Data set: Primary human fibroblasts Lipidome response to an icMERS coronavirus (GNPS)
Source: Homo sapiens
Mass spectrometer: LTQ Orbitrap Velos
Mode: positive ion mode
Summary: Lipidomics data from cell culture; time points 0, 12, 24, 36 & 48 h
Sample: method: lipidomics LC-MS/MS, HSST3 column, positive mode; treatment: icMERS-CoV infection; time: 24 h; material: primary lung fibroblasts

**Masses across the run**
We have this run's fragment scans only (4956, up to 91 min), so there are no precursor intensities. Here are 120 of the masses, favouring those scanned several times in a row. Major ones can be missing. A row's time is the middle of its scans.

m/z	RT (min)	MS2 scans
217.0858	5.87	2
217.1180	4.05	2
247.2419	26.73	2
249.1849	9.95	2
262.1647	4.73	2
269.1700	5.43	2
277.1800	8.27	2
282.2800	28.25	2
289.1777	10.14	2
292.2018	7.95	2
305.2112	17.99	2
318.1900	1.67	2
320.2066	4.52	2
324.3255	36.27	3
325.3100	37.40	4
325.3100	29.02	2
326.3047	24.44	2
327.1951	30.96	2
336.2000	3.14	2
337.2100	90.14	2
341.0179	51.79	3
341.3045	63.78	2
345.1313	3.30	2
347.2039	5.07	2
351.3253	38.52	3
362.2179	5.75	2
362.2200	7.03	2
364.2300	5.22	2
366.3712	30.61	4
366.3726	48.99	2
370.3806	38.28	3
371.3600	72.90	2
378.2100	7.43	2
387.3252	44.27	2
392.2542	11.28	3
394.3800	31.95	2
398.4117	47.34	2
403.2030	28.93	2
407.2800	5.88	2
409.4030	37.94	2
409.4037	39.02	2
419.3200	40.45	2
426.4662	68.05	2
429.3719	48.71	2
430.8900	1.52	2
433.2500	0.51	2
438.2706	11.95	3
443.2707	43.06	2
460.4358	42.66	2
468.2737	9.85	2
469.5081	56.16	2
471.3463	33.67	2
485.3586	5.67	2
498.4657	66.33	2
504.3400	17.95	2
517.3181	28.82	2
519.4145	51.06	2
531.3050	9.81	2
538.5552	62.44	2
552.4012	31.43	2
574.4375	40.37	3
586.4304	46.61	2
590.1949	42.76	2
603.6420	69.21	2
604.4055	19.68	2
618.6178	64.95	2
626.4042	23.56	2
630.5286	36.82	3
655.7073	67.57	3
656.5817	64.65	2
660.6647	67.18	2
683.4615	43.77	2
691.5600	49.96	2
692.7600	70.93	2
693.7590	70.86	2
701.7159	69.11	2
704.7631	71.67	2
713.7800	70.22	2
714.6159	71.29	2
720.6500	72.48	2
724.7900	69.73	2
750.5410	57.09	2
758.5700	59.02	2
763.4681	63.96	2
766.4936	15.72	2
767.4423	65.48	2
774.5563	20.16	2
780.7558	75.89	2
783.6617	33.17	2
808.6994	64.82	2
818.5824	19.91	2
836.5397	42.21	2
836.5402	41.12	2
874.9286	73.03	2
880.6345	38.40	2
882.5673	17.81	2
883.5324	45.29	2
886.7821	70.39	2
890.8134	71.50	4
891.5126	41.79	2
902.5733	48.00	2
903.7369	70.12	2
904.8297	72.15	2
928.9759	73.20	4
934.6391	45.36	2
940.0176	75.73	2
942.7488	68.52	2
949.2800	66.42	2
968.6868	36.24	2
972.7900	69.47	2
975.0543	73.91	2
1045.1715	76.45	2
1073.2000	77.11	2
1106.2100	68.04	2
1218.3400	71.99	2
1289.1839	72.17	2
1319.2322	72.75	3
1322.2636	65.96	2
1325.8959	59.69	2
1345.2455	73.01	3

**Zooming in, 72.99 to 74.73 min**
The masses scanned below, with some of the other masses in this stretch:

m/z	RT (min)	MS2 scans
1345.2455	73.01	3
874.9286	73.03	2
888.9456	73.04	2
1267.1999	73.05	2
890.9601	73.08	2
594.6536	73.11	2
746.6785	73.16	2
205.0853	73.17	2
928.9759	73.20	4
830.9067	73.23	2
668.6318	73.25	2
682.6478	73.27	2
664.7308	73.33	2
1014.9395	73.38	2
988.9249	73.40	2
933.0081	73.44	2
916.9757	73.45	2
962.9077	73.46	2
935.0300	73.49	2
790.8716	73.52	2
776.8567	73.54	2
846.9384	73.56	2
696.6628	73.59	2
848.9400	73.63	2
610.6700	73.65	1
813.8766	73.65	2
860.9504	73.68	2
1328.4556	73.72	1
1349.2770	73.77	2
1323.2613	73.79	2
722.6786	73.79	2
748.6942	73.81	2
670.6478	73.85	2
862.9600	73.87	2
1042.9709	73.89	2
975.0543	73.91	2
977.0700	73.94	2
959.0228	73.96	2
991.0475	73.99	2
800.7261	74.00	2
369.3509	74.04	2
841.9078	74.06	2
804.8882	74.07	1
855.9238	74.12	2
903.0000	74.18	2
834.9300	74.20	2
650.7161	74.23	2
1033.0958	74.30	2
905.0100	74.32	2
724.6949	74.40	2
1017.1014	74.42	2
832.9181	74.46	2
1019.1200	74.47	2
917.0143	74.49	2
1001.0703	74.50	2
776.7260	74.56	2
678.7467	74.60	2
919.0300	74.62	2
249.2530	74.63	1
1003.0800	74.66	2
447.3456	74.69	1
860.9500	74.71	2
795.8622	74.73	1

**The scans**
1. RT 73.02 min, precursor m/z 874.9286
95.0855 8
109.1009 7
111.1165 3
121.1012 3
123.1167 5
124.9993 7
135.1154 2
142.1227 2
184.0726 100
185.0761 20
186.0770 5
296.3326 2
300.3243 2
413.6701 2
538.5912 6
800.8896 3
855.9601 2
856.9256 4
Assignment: By mass alone: 109.1009 C8H13+, 95.0855 C7H11+.

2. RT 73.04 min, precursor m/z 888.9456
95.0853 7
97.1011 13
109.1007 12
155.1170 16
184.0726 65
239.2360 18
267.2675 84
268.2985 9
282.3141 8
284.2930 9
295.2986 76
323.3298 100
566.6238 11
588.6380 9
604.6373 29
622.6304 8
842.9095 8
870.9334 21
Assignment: Mass differences fit H2O to 870.9334. By mass alone: 109.1007 C8H13+, 97.1011 C7H13+, 95.0853 C7H11+.

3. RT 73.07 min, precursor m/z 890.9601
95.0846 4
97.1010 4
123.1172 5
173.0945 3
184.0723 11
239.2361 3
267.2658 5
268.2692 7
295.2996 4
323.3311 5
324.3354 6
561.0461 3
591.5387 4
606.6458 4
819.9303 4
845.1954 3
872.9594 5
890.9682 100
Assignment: By mass alone: 123.1172 C9H15+, 97.1010 C7H13+, 95.0846 C7H11+.

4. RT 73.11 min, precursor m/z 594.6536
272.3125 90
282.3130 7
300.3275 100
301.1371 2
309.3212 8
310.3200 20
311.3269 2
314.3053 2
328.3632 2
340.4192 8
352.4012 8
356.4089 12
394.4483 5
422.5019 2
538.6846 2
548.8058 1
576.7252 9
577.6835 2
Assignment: Best ion formula, uncertain: C40H84NO+. This scan alone may not settle the call.

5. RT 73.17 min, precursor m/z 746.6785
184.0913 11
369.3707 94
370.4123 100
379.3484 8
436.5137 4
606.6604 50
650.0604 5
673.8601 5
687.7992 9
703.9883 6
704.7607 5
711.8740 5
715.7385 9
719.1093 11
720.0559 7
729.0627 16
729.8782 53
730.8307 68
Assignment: Best ion formula, uncertain: C51H88NO2+.

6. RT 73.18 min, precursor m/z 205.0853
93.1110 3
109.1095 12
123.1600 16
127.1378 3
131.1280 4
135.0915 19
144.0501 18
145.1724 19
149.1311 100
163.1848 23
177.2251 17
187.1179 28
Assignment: Composition C12H13O3+; not identified further. This scan alone may not settle the call. Much of the strong signal is not assigned to this ion.

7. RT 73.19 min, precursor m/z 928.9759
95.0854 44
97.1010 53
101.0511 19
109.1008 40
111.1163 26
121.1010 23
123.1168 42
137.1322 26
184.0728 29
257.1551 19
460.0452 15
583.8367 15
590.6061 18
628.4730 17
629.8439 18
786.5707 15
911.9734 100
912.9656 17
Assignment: By mass alone: 137.1322 C10H17+, 123.1168 C9H15+, 121.1010 C9H13+, 111.1163 C8H15+, 109.1008 C8H13+, 97.1010 C7H13+, 95.0854 C7H11+.

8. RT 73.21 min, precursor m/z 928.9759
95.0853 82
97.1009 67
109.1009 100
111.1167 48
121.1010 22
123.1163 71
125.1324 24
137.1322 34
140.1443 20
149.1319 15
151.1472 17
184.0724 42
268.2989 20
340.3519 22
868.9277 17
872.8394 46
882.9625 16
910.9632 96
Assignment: Mass differences fit H2O to 910.9632. By mass alone: 151.1472 C11H19+, 149.1319 C11H17+, 137.1322 C10H17+, 125.1324 C9H17+, 123.1163 C9H15+, 121.1010 C9H13+, 111.1167 C8H15+, 109.1009 C8H13+, 97.1009 C7H13+, 95.0853 C7H11+.

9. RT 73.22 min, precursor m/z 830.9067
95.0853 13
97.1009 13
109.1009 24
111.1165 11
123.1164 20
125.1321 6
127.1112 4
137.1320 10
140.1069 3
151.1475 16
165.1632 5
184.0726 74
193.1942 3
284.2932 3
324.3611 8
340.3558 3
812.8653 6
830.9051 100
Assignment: By mass alone: 165.1632 C12H21+, 151.1475 C11H19+, 137.1320 C10H17+, 125.1321 C9H17+, 123.1164 C9H15+, 111.1165 C8H15+, 109.1009 C8H13+, 97.1009 C7H13+, 95.0853 C7H11+.

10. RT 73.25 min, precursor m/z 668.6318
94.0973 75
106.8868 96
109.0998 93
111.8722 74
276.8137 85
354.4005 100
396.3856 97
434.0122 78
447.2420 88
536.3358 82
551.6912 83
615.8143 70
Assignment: Best ion formula, uncertain: C45H82NO2+. This scan alone may not settle the call.

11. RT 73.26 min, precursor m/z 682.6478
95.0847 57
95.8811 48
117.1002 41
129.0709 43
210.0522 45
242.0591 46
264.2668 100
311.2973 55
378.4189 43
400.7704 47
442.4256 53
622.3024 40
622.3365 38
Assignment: Best ion formula, uncertain: C46H84NO2+.

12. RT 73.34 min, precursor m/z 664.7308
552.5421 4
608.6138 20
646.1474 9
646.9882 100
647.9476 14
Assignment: Likely inorganic or metal-containing ion.

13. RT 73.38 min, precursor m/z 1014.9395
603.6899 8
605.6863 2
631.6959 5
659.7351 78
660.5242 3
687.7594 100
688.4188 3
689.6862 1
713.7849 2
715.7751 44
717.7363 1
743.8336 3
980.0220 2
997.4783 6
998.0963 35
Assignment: Best ion formula, uncertain: C65H124NO6+.

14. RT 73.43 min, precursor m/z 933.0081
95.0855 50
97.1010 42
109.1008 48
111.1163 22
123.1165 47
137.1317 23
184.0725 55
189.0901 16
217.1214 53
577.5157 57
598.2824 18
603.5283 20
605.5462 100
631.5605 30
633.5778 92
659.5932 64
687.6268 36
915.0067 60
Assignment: By mass alone: 137.1317 C10H17+, 123.1165 C9H15+, 111.1163 C8H15+, 109.1008 C8H13+, 97.1010 C7H13+, 95.0855 C7H11+.

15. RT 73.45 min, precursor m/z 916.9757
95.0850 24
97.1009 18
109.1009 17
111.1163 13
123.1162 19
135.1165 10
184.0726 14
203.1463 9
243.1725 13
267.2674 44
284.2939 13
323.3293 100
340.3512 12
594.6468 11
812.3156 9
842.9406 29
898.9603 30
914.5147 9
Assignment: By mass alone: 135.1165 C10H15+, 123.1162 C9H15+, 111.1163 C8H15+, 109.1009 C8H13+, 97.1009 C7H13+, 95.0850 C7H11+.

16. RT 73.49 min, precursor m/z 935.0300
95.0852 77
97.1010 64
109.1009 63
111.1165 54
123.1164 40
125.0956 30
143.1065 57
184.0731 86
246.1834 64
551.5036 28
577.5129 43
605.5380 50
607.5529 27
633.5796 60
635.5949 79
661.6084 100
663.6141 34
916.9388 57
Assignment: By mass alone: 123.1164 C9H15+, 111.1165 C8H15+, 109.1009 C8H13+, 97.1010 C7H13+, 95.0852 C7H11+.

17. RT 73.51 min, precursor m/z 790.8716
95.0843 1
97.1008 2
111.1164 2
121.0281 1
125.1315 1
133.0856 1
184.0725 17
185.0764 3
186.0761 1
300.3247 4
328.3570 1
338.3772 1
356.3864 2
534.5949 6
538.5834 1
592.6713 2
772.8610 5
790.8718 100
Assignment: Mass differences fit H2O to 772.8610. By mass alone: 111.1164 C8H15+, 97.1008 C7H13+.

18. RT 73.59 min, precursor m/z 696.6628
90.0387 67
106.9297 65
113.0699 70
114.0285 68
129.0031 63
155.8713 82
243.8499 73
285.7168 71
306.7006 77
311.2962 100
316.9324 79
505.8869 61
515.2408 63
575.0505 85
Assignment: Best ion formula, uncertain: C47H86NO2+. This scan alone may not settle the call.

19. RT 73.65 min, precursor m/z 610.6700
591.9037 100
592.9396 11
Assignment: Likely inorganic or metal-containing ion.

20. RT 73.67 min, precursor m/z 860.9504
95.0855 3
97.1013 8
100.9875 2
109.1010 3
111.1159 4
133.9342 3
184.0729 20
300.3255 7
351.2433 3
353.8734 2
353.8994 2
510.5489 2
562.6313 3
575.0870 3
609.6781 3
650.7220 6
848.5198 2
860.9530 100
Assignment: By mass alone: 111.1159 C8H15+, 109.1010 C8H13+, 97.1013 C7H13+, 95.0855 C7H11+.

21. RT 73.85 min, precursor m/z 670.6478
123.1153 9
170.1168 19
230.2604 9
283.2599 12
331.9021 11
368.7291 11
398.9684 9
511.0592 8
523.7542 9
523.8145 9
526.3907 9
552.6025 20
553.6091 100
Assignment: Best ion formula, uncertain: C45H84NO2+.

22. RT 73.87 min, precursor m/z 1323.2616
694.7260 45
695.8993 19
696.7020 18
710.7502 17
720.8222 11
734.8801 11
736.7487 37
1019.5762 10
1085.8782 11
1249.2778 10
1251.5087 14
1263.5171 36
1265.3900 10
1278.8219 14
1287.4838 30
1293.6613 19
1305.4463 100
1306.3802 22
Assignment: Best ion formula, uncertain: C90H164NO4+. Another ion of the same compound would help confirm this. Much of the strong signal is not assigned to this ion.

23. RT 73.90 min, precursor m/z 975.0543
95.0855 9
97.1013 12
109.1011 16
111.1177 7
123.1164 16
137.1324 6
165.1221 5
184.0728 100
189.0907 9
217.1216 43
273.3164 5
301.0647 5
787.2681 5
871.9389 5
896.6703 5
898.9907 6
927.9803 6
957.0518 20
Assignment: By mass alone: 137.1324 C10H17+, 123.1164 C9H15+, 109.1011 C8H13+, 97.1013 C7H13+, 95.0855 C7H11+.

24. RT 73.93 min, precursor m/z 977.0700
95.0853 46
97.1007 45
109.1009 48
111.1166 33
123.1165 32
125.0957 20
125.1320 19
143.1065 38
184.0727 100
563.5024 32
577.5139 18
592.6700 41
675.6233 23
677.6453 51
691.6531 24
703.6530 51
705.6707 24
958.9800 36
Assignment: By mass alone: 125.1320 C9H17+, 123.1165 C9H15+, 111.1166 C8H15+, 109.1009 C8H13+, 97.1007 C7H13+, 95.0853 C7H11+.

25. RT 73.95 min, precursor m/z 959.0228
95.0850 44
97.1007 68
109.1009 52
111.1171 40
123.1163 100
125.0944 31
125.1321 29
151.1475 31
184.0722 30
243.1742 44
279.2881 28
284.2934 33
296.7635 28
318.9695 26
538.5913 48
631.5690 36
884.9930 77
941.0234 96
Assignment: By mass alone: 151.1475 C11H19+, 125.1321 C9H17+, 123.1163 C9H15+, 111.1171 C8H15+, 109.1009 C8H13+, 97.1007 C7H13+, 95.0850 C7H11+.

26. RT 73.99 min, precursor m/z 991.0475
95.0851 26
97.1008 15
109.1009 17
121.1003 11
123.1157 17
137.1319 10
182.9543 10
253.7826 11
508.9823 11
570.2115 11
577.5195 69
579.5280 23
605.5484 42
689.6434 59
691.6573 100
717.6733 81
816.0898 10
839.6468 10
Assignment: By mass alone: 137.1319 C10H17+, 123.1157 C9H15+, 121.1003 C9H13+, 109.1009 C8H13+, 97.1008 C7H13+, 95.0851 C7H11+.

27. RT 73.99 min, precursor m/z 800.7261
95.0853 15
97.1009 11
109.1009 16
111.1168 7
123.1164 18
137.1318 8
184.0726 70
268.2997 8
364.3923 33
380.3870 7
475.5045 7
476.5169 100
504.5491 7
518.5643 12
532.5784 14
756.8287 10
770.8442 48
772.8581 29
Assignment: By mass alone: 137.1318 C10H17+, 123.1164 C9H15+, 111.1168 C8H15+, 109.1009 C8H13+, 97.1009 C7H13+, 95.0853 C7H11+.

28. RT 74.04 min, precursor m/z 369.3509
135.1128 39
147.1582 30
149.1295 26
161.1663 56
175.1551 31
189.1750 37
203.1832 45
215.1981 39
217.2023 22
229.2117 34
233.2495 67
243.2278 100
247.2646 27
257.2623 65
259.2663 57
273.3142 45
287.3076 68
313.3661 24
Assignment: Composition C27H45+; not identified further. This scan alone may not settle the call. Much of the strong signal is not assigned to this ion.

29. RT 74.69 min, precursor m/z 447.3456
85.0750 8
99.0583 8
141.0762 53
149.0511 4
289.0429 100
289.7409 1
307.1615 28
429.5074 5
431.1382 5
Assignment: By mass alone: 141.0762 C5H9N4O+, 85.0750 C4H9N2+.

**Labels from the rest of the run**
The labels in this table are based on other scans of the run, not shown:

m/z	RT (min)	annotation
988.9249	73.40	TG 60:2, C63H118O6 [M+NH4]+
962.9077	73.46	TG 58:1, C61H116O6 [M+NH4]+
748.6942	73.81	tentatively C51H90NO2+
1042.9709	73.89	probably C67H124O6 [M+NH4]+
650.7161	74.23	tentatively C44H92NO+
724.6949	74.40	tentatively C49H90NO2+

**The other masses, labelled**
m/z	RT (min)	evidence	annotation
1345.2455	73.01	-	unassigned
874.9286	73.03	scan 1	unassigned
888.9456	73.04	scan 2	unassigned
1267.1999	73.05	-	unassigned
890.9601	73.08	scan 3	unassigned
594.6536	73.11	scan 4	tentatively C40H84NO+
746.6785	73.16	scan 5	tentatively C51H88NO2+
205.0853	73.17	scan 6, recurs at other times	probably C12H13O3+ (the spectrum may be mixed) (perhaps background, or a peak's tail)
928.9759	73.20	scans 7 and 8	unassigned
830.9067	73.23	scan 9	unassigned
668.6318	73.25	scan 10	tentatively C45H82NO2+
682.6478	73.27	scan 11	tentatively C46H84NO2+
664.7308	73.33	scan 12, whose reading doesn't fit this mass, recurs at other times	unassigned (perhaps background, or a peak's tail)
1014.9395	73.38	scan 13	tentatively C65H124NO6+
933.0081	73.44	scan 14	unassigned
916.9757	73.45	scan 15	unassigned
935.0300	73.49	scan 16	unassigned
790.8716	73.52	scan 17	unassigned
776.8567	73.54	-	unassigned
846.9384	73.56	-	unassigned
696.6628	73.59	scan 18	tentatively C47H86NO2+
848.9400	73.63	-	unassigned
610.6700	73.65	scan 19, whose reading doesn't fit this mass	unassigned
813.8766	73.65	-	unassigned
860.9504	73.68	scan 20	unassigned
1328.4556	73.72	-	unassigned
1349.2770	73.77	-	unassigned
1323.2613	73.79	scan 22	tentatively C90H164NO4+ (the spectrum may be mixed)
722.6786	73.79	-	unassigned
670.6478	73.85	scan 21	tentatively C45H84NO2+
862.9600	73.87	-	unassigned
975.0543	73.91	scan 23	unassigned
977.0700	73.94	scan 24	unassigned
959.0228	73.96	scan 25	unassigned
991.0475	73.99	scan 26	unassigned
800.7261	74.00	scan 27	unassigned
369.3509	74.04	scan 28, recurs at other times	probably C27H45+ (the spectrum may be mixed) (perhaps background, or a peak's tail)
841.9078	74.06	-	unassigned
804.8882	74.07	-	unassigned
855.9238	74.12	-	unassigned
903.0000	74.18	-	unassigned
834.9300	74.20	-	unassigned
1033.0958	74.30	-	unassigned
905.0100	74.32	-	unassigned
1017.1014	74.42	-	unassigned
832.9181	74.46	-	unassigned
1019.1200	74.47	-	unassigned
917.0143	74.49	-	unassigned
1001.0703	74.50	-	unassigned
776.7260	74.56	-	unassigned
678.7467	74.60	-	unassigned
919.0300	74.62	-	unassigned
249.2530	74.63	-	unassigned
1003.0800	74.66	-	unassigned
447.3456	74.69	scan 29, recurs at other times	unassigned (perhaps background, or a peak's tail)
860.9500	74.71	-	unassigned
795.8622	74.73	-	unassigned